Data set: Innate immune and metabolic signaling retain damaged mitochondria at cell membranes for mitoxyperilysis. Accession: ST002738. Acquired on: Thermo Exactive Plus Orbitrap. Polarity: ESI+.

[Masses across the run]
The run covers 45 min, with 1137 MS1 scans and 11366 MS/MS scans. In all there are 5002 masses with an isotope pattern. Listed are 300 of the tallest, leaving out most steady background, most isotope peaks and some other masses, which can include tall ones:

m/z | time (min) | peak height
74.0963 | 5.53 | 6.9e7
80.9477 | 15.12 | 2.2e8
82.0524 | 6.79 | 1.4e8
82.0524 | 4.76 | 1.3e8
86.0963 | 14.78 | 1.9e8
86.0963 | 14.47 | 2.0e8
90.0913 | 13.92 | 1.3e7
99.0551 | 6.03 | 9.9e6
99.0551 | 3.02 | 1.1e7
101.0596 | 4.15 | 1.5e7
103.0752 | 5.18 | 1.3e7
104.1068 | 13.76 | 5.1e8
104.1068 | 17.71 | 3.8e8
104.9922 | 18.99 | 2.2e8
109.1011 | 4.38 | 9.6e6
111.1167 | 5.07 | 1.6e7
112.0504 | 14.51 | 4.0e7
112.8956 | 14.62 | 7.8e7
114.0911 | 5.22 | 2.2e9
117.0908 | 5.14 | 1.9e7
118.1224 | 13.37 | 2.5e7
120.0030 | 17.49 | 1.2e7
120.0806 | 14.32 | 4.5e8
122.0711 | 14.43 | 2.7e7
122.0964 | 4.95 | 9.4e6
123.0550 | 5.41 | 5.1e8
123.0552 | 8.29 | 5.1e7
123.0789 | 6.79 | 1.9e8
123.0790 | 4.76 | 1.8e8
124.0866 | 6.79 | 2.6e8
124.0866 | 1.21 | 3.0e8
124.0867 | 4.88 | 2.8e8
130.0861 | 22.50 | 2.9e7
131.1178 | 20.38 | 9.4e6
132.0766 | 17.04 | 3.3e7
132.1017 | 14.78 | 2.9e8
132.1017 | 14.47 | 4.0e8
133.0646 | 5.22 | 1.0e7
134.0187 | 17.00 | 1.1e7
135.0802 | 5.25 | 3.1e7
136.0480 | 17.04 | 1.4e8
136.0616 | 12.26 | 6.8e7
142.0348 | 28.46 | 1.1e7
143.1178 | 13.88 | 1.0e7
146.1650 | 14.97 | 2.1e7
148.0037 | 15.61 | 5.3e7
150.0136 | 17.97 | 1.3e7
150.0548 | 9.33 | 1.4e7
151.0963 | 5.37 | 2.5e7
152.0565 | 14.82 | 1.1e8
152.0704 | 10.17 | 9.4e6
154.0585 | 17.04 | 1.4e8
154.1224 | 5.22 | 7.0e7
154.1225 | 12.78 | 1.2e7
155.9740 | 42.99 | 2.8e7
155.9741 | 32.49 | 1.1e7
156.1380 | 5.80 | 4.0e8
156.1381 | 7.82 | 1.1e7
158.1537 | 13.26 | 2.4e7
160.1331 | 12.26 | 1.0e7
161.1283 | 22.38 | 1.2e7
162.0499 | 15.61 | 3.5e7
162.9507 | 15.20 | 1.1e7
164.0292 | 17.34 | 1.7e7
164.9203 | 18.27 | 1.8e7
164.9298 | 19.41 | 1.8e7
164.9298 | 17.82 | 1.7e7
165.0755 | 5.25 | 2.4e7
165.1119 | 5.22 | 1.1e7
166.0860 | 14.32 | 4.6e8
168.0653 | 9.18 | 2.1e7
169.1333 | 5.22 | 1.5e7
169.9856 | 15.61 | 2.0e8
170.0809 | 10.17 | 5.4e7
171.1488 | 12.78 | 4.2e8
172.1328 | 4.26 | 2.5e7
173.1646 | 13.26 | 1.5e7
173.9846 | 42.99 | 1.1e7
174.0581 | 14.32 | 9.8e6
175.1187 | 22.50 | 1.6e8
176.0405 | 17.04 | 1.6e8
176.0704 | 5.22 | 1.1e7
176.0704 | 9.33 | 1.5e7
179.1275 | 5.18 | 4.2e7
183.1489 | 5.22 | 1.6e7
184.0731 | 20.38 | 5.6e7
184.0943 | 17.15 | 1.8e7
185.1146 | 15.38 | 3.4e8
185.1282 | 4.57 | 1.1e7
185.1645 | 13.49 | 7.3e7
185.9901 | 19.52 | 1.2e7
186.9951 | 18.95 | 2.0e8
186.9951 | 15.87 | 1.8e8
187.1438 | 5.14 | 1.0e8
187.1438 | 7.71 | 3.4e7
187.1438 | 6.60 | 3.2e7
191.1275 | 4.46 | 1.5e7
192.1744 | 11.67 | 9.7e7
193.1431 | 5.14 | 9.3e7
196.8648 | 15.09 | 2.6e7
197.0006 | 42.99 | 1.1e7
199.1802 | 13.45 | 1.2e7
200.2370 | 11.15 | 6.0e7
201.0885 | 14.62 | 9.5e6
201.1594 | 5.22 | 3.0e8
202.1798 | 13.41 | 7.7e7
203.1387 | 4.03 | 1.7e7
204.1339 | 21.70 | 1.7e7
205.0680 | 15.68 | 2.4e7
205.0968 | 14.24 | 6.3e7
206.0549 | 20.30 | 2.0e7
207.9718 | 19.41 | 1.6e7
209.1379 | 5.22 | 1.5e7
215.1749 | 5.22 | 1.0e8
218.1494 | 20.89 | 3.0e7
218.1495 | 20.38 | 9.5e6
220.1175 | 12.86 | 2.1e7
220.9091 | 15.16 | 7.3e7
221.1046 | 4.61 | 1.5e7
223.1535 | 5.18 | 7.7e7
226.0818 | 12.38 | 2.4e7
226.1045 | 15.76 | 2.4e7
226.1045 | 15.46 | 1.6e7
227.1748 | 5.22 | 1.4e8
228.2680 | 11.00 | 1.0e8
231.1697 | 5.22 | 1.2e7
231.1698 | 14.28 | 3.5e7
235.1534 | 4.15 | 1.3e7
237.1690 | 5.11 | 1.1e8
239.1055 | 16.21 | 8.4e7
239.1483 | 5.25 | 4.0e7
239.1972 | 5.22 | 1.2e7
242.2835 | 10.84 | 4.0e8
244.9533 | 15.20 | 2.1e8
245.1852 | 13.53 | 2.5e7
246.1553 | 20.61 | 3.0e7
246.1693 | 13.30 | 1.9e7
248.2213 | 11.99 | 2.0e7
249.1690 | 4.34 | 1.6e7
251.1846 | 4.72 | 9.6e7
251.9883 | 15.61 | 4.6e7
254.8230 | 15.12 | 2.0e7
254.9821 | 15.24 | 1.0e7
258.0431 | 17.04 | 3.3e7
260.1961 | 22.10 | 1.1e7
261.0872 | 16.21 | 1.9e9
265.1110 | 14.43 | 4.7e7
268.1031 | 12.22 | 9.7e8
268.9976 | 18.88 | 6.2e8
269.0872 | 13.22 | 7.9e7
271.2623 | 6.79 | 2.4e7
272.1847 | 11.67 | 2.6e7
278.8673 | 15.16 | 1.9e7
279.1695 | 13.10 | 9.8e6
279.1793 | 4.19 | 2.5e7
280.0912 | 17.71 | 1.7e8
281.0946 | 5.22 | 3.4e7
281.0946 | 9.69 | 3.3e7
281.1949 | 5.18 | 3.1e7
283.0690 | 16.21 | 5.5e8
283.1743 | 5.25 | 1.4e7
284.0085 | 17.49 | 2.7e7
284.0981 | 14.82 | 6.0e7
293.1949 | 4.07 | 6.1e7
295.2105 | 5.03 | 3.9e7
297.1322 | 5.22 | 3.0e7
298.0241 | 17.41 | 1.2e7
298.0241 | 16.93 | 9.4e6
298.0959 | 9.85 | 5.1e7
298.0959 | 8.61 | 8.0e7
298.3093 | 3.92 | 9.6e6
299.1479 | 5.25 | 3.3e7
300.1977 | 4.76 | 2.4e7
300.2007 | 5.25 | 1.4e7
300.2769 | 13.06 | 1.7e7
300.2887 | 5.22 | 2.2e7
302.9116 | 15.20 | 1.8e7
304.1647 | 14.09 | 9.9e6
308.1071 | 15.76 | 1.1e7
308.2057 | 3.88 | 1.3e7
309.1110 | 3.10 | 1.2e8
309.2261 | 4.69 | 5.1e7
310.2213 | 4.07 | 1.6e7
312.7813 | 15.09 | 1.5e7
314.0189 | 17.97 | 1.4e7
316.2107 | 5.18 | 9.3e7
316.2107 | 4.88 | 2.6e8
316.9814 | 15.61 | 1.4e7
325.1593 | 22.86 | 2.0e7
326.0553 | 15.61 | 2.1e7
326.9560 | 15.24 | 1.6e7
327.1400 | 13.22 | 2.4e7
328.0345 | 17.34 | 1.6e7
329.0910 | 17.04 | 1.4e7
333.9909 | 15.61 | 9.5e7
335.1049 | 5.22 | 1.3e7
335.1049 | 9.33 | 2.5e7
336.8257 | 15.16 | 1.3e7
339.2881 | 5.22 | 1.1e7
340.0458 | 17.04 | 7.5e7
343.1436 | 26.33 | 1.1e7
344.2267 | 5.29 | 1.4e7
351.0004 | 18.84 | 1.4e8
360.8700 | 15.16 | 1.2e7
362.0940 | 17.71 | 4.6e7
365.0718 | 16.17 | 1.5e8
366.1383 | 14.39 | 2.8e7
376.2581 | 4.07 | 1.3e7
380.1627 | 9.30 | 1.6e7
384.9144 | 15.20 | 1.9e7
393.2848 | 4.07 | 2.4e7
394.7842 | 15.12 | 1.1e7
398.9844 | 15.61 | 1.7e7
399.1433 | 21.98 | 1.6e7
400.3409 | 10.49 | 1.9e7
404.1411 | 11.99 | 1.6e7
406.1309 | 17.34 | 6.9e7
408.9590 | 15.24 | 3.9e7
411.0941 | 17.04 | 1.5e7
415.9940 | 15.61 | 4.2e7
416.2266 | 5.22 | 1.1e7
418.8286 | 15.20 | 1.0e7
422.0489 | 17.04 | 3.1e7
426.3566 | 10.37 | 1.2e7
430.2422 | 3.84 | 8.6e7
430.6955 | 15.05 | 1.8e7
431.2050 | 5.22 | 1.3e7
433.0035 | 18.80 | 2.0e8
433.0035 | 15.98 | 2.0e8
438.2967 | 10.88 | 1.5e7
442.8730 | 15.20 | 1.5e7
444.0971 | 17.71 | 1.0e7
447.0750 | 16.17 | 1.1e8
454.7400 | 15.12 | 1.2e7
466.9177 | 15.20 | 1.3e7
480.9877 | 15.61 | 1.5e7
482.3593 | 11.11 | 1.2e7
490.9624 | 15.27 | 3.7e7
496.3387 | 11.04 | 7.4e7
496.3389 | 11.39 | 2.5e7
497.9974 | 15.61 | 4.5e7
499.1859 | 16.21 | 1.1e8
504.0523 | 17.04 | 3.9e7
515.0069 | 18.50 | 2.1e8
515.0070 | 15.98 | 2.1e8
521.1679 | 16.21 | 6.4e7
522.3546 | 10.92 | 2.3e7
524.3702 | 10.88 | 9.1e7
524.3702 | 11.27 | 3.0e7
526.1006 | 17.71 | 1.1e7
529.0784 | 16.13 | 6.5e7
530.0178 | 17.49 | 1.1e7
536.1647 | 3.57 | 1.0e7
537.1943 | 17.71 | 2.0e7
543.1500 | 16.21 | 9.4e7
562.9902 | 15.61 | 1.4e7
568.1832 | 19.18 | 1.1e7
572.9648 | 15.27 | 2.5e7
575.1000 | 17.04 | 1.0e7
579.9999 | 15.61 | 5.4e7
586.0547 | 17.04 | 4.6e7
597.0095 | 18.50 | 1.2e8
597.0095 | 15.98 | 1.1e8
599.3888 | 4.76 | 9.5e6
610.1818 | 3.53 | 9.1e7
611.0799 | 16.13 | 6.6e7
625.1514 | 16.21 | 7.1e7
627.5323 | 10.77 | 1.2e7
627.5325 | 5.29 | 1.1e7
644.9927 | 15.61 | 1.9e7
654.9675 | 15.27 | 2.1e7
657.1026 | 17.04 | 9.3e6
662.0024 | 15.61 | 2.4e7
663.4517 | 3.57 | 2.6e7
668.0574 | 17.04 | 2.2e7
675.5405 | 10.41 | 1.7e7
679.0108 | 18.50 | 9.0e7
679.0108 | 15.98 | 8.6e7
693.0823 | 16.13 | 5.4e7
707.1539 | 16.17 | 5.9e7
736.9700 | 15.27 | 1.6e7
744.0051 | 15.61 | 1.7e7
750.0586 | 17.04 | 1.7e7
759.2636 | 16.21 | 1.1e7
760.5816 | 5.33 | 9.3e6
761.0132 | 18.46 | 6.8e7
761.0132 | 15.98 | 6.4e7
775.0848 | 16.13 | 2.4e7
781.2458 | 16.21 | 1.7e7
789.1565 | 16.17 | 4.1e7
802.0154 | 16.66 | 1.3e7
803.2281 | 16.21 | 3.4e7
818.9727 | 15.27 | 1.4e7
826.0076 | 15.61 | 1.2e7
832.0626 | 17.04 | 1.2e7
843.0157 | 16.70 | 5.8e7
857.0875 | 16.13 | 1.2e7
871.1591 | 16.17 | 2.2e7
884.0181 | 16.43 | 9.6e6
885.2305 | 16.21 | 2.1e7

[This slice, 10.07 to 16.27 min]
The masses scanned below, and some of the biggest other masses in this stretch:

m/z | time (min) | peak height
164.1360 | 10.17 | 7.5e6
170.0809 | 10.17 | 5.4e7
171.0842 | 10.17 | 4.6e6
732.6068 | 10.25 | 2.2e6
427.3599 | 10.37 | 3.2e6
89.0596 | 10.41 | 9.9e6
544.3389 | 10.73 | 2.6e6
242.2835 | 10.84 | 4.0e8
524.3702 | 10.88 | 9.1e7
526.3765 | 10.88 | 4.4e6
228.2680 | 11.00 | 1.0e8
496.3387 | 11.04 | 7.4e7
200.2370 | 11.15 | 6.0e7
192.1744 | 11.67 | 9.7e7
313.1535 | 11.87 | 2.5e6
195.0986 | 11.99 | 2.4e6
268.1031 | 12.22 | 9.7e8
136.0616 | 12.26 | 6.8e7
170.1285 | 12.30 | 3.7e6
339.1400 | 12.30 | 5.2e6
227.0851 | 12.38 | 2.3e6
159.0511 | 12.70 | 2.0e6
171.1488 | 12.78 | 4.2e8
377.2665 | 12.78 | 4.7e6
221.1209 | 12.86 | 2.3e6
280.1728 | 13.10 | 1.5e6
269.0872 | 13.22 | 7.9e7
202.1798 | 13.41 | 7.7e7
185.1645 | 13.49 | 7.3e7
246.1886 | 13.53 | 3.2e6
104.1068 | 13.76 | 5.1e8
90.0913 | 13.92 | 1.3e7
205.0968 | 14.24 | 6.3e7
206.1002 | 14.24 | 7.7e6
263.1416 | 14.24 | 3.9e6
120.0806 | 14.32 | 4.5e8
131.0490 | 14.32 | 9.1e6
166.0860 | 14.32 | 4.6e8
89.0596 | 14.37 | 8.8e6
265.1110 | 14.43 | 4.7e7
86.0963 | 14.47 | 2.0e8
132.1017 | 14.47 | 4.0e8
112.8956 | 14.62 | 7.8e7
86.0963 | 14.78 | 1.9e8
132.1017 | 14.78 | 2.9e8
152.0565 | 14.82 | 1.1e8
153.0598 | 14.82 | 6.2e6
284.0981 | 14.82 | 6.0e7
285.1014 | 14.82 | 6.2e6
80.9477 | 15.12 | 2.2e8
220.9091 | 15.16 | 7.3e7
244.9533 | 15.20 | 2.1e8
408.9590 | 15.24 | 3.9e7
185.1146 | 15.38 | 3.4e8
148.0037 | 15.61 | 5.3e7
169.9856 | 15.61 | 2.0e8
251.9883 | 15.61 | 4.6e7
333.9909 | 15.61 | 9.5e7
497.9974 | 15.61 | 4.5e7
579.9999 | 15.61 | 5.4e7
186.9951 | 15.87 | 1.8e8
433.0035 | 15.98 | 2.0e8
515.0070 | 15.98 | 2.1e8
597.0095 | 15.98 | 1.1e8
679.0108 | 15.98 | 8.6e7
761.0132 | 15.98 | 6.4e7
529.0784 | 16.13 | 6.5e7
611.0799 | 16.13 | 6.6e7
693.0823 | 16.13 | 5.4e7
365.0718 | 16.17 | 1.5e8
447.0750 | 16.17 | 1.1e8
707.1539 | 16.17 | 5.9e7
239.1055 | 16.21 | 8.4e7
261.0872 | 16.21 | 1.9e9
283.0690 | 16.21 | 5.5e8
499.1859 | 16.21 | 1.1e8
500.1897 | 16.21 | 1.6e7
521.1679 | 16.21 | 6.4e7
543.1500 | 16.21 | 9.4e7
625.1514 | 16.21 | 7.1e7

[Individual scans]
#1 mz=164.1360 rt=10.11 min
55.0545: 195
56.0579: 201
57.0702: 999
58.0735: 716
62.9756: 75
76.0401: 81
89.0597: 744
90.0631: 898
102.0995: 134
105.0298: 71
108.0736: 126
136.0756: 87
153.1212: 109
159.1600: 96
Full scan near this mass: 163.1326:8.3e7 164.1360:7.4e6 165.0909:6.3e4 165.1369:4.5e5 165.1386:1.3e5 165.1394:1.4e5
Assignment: Neutral losses: C4H8 to 108.0736.

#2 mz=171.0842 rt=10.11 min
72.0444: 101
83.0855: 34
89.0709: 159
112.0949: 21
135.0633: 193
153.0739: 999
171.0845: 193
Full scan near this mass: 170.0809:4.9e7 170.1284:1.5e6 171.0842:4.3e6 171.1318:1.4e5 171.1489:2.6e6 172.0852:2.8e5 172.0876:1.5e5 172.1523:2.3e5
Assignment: Ion formula C8H12NO3+; adduct and structure open. The selected precursor is its M+1 isotope peak.

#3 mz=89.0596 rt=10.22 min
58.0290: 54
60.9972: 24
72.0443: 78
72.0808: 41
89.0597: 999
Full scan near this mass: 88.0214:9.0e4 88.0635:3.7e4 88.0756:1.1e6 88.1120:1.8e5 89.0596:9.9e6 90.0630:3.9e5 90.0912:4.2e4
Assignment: Ion formula probably C4H9O2+. This ion alone may not settle the call.

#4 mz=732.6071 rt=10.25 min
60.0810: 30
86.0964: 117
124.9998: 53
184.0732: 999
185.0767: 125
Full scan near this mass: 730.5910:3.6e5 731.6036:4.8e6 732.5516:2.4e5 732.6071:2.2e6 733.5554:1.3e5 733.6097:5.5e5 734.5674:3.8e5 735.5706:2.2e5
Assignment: Ion formula C41H84N2O6P+; adduct and structure open. The selected precursor is its M+1 isotope peak.

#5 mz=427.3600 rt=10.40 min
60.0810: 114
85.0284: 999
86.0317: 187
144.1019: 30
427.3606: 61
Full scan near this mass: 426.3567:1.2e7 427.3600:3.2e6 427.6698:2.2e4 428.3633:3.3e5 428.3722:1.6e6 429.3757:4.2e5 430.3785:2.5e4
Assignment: Ion formula C25H48NO4+; adduct and structure open. The selected precursor is its M+1 isotope peak.

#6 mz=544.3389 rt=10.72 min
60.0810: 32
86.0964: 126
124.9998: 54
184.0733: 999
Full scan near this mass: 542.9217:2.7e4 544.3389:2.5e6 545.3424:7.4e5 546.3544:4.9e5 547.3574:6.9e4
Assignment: Tentatively the lipid LPC 20:4 (C28H50NO7P, [M+H]+).
Peak formulas, by exact mass: 86.0964 = C5H12N+ | 124.9998 = C2H6O4P+ | 184.0733 = C5H15NO4P+

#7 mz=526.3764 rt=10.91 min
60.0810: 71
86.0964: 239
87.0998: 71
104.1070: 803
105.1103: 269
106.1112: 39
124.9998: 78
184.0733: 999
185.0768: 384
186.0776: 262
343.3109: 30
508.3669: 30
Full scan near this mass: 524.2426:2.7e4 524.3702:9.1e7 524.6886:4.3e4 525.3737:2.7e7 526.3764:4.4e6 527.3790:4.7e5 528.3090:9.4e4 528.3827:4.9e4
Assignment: Ion formula C26H55NO7P+; adduct and structure open. The selected precursor is its M+2 isotope peak.

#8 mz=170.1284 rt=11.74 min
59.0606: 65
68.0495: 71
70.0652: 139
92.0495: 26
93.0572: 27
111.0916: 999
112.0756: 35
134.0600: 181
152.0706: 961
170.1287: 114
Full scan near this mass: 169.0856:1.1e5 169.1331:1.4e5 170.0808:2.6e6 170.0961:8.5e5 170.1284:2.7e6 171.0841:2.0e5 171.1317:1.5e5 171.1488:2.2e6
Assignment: Ion formula C8H16N3O+; adduct and structure open. The spectrum may be mixed.

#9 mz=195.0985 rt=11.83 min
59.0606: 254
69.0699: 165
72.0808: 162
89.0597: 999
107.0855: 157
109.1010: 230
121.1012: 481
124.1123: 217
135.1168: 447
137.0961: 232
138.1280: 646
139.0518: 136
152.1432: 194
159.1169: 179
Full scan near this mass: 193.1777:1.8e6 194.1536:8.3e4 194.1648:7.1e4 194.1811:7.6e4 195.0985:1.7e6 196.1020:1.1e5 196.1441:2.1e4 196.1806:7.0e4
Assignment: Ion formula probably C9H16NaO3+. The call may need more than this one scan.
Peak formulas, by exact mass: 69.0699 = C5H9+ | 89.0597 = C4H9O2+ | 107.0855 = C8H11+ | 109.1010 = C8H13+ (loss of CH3NaO3) | 121.1012 = C9H13+ | 137.0961 = C9H13O+

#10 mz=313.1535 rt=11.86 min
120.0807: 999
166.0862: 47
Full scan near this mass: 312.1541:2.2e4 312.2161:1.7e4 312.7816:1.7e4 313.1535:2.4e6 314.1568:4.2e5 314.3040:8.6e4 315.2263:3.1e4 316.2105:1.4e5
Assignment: [M+H]+ of C18H20N2O3: Phe-Phe, NC(Cc1ccccc1)C(=O)NC(Cc1ccccc1)C(=O)O, or an isomer much like it.
Peak formulas, by exact mass: 120.0807 = C8H10N+ | 166.0862 = C9H12NO2+

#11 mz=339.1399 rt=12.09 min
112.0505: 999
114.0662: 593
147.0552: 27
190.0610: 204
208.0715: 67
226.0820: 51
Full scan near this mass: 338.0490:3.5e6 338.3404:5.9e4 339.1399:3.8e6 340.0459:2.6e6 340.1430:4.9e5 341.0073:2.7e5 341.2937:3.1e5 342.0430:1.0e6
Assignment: Candidate ion formulas, none certain: C13H19N6O5+ 0.71. Top candidate: [M+H]+ of C13H18N6O5. If C13H19N6O5+: peaks explained: 226.0820 C9H12N3O4+, 208.0715 C9H10N3O3+, 190.0610 C9H8N3O2+, 114.0662 C4H8N3O+, 112.0505 C4H6N3O+.

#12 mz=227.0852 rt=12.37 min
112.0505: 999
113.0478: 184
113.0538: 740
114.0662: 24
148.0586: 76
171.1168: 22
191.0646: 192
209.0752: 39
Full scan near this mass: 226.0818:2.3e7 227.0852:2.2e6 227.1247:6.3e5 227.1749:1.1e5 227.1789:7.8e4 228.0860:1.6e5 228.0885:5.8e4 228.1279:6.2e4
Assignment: Tentatively Ancitabine, N=c1ccn2c(n1)OC1C(O)C(CO)OC12 (C9H11N3O4, [M+H]+). The selected precursor is its M+1 isotope peak.

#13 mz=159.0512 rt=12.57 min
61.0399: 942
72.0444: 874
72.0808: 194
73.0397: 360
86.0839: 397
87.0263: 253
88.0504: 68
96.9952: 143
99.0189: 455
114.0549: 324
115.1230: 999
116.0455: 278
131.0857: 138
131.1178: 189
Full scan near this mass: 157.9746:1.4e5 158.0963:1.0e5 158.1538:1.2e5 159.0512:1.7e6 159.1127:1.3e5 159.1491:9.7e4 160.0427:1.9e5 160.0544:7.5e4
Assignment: Ion formula C4H7N4O3+; adduct and structure open.
Peak formulas, by exact mass: 72.0444 = C3H6NO+ (loss of CHN3O2) | 73.0397 = C2H5N2O+ (loss of C2H2N2O2) | 99.0189 = C3H3N2O2+ (loss of CH4N2O) | 116.0455 = C3H6N3O2+ (loss of HNCO)

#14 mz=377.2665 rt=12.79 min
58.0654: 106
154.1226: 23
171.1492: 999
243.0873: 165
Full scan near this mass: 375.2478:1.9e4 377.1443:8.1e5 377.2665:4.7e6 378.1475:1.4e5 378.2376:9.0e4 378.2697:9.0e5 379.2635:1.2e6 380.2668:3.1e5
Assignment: Fragments with one fitting formula: 171.1492 C9H19N2O+, 58.0654 C3H8N+. Candidate ion formulas, none certain: C18H38ClN4O2+ 0.26.

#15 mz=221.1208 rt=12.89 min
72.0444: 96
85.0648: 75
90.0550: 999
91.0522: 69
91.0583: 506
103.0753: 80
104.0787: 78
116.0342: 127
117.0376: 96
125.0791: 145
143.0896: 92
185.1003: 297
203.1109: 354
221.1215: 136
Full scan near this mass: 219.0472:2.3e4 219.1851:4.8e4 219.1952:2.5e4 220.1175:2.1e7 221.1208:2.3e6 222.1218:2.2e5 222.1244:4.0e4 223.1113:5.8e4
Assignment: Ion formula C9H18NO5+; adduct and structure open. The selected precursor is its M+1 isotope peak.

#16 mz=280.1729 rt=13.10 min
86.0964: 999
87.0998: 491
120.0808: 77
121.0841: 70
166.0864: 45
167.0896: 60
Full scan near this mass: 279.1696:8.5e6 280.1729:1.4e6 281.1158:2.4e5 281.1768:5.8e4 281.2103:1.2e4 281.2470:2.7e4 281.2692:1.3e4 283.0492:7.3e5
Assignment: [M+H]+ of C15H22N2O3; a weak lead is H-Ile-Phe, CCC(C)C(N)C(=O)NC(Cc1ccccc1)C(=O)O or something close to it. Class: Carboxylic acids and derivatives. The selected precursor is its M+1 isotope peak.

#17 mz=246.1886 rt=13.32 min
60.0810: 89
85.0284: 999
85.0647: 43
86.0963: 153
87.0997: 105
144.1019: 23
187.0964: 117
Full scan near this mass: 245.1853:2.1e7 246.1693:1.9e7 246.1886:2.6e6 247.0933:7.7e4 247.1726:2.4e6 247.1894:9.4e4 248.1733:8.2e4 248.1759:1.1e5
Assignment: Likely formula C12H24N2O3 ([M+H]+, ion C12H25N2O3+). Class: Carboxylic acids and derivatives. The selected precursor is its M+1 isotope peak. The spectrum may be mixed.

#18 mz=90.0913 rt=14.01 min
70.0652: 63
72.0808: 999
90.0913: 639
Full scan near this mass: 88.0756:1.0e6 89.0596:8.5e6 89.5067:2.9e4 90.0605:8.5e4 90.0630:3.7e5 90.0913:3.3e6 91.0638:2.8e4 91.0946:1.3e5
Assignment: [M+H]+ of C4H11NO, probably Dimethylethanolamine, CN(C)CCO.
Chance of each structure for C4H11NO [M+H]+: 0.77 Dimethylethanolamine, CN(C)CCO | 0.23 not listed
Peak formulas, by exact mass: 72.0808 = C4H10N+ (loss of H2O) | 90.0913 = C4H12NO+ (precursor)

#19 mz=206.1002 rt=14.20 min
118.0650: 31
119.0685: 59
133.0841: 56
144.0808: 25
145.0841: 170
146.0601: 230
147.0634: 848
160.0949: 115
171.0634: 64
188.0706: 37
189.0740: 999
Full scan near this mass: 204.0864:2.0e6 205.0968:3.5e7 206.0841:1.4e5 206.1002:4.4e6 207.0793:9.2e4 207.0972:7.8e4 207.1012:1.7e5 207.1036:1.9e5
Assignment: Ion formula C11H13N2O2+; adduct and structure open. The selected precursor is its M+1 isotope peak.

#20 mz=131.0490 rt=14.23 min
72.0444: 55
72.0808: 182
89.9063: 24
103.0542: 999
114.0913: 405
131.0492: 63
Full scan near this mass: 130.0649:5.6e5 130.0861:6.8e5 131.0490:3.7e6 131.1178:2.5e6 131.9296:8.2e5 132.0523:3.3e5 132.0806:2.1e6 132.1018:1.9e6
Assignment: Ion formula C9H7O+; adduct and structure open. A better scan would help confirm this.
Peak formulas, by exact mass: 103.0542 = C8H7+ (loss of CO) | 131.0492 = C9H7O+ (precursor)

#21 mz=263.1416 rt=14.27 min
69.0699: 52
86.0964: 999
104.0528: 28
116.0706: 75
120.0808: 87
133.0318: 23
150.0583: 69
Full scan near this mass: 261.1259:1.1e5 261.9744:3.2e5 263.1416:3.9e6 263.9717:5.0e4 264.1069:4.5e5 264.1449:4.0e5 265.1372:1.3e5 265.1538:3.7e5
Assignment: Likely formula C11H22N2O3S ([M+H]+, ion C11H23N2O3S+). Class: Carboxylic acids and derivatives.
Chance of each structure for C11H22N2O3S [M+H]+: 0.17 Leu-met, CSCCC(NC(=O)C(N)CC(C)C)C(=O)O | 0.07 H-Ile-Met-OH, CCC(C)C(N)C(=O)NC(CCSC)C(=O)O | 0.76 not listed
Peak formulas, by exact mass: 69.0699 = C5H9+ | 86.0964 = C5H12N+ | 116.0706 = C5H10NO2+ | 120.0808 = C8H10N+ | 150.0583 = C5H12NO2S+

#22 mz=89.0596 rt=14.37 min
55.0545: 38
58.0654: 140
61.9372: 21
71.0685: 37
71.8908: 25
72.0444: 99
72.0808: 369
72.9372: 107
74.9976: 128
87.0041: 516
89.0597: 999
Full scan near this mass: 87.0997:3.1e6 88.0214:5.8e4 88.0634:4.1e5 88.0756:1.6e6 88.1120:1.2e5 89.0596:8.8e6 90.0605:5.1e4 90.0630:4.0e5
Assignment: Ion formula probably C4H9O2+. This ion alone may not settle the call.

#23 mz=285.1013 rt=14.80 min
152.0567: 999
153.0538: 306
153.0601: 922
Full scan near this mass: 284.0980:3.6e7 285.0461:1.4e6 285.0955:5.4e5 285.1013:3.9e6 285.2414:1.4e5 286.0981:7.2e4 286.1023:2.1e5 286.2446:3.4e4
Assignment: Likely formula C10H13N5O5 ([M+H]+, ion C10H14N5O5+). The selected precursor is its M+1 isotope peak.

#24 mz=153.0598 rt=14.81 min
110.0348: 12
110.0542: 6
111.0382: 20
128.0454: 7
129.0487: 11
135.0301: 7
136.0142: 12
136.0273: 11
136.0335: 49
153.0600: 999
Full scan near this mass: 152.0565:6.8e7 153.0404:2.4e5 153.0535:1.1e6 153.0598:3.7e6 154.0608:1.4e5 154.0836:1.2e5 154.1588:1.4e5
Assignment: Ion formula C5H6N5O+; adduct and structure open. The selected precursor is its M+1 isotope peak.

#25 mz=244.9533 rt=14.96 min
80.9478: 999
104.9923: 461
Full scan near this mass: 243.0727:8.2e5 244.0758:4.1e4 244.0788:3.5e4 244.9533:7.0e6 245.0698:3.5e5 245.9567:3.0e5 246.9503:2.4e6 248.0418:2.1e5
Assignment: Reads as inorganic or metal-containing ion.

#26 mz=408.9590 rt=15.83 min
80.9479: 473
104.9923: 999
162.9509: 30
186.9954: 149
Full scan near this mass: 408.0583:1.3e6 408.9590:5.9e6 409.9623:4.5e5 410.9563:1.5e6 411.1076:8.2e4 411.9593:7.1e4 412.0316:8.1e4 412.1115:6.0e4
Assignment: Likely salt cluster ion: C8H12O8ClNa6+.

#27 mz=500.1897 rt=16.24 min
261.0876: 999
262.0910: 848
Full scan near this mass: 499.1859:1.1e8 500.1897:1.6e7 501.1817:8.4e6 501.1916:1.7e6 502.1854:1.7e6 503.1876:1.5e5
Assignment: Ion formula probably C16H36N4NaO8S2+. The selected precursor is its M+1 isotope peak.

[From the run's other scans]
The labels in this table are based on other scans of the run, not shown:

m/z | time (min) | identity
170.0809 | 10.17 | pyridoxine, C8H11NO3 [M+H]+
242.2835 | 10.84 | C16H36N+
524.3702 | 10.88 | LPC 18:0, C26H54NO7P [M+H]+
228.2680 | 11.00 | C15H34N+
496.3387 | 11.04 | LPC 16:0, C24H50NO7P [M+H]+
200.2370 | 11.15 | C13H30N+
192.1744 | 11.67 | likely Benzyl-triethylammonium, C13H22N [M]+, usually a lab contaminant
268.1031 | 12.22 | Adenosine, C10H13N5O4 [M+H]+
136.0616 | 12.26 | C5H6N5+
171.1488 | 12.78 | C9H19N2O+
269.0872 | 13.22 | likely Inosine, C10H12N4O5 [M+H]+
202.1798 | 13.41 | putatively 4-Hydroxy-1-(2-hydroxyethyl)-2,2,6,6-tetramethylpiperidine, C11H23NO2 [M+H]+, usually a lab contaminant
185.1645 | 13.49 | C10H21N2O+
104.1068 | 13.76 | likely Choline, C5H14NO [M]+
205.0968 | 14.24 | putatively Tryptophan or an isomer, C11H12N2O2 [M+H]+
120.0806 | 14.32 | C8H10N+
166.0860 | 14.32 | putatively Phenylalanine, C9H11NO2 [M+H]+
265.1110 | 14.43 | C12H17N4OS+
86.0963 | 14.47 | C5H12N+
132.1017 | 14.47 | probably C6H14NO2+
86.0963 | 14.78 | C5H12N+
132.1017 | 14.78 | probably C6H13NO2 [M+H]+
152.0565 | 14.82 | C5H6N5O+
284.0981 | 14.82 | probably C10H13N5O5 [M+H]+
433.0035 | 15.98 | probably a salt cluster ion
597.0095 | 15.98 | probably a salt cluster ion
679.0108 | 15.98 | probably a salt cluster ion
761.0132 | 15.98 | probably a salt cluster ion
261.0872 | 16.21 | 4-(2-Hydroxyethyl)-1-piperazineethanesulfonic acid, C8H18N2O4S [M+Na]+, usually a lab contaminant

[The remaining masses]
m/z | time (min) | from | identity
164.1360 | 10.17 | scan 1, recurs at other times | unassigned (perhaps background, or a peak's tail)
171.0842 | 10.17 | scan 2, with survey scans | probably an isotope peak of 170.0809
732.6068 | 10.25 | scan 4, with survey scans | probably an isotope peak of 731.6036
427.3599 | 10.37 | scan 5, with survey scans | probably an isotope peak of 426.3566
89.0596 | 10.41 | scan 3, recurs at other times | tentatively C4H9O2+ (perhaps background, or a peak's tail)
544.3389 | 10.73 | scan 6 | tentatively LPC 20:4, C28H50NO7P [M+H]+
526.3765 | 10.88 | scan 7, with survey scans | probably an isotope peak of 524.3702
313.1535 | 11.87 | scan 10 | Phe-Phe or an isomer, C18H20N2O3 [M+H]+
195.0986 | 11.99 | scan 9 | tentatively C9H16NaO3+
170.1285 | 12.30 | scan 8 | probably C8H16N3O+ (the spectrum may be mixed)
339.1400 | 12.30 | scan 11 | unassigned
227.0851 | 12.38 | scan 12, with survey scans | probably an isotope peak of 226.0818
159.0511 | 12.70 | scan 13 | C4H7N4O3+
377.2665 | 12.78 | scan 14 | unassigned
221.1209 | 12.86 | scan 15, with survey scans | probably an isotope peak of 220.1175
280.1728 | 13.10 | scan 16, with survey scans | probably an isotope peak of 279.1695
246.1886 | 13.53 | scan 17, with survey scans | probably an isotope peak of 245.1852
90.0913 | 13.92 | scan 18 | likely Dimethylethanolamine, C4H11NO [M+H]+
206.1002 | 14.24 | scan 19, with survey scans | probably an isotope peak of 205.0968
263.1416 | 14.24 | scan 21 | probably C11H22N2O3S [M+H]+
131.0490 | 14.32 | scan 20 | probably C9H7O+
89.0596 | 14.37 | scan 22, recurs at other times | tentatively C4H9O2+ (perhaps background, or a peak's tail)
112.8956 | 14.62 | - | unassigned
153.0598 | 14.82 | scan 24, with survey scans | probably an isotope peak of 152.0565
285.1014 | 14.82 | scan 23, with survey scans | probably an isotope peak of 284.0981
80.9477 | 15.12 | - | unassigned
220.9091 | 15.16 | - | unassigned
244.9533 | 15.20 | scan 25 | probably an inorganic or metal-containing ion
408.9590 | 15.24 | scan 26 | probably a salt cluster ion
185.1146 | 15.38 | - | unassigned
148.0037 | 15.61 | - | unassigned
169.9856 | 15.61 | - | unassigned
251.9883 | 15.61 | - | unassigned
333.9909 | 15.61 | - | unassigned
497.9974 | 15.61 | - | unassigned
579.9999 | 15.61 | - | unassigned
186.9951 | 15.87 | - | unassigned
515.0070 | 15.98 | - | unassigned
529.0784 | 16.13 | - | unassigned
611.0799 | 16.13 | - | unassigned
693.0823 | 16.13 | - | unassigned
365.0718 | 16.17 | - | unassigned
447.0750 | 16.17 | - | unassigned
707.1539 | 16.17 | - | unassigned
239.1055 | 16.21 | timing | probably [M+H]+ of the molecule that gives 261.0872 (C8H18N2O4S), usually a lab contaminant
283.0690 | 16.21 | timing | probably [M+2Na-H]+ of the molecule that gives 261.0872 (C8H18N2O4S), usually a lab contaminant
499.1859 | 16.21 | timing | probably [2M+Na]+ of the molecule that gives 261.0872 (C8H18N2O4S), usually a lab contaminant
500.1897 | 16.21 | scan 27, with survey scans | probably an isotope peak of 499.1859
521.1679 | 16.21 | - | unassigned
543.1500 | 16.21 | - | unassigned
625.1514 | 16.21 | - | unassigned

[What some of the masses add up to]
- At 16.21 min, 4 masses probably come from one molecule, 4-(2-Hydroxyethyl)-1-piperazineethanesulfonic acid (C8H18N2O4S), usually a lab contaminant: 261.0872 [M+Na]+, 239.1055 [M+H]+, 283.0690 [M+2Na-H]+ and 499.1859 [2M+Na]+.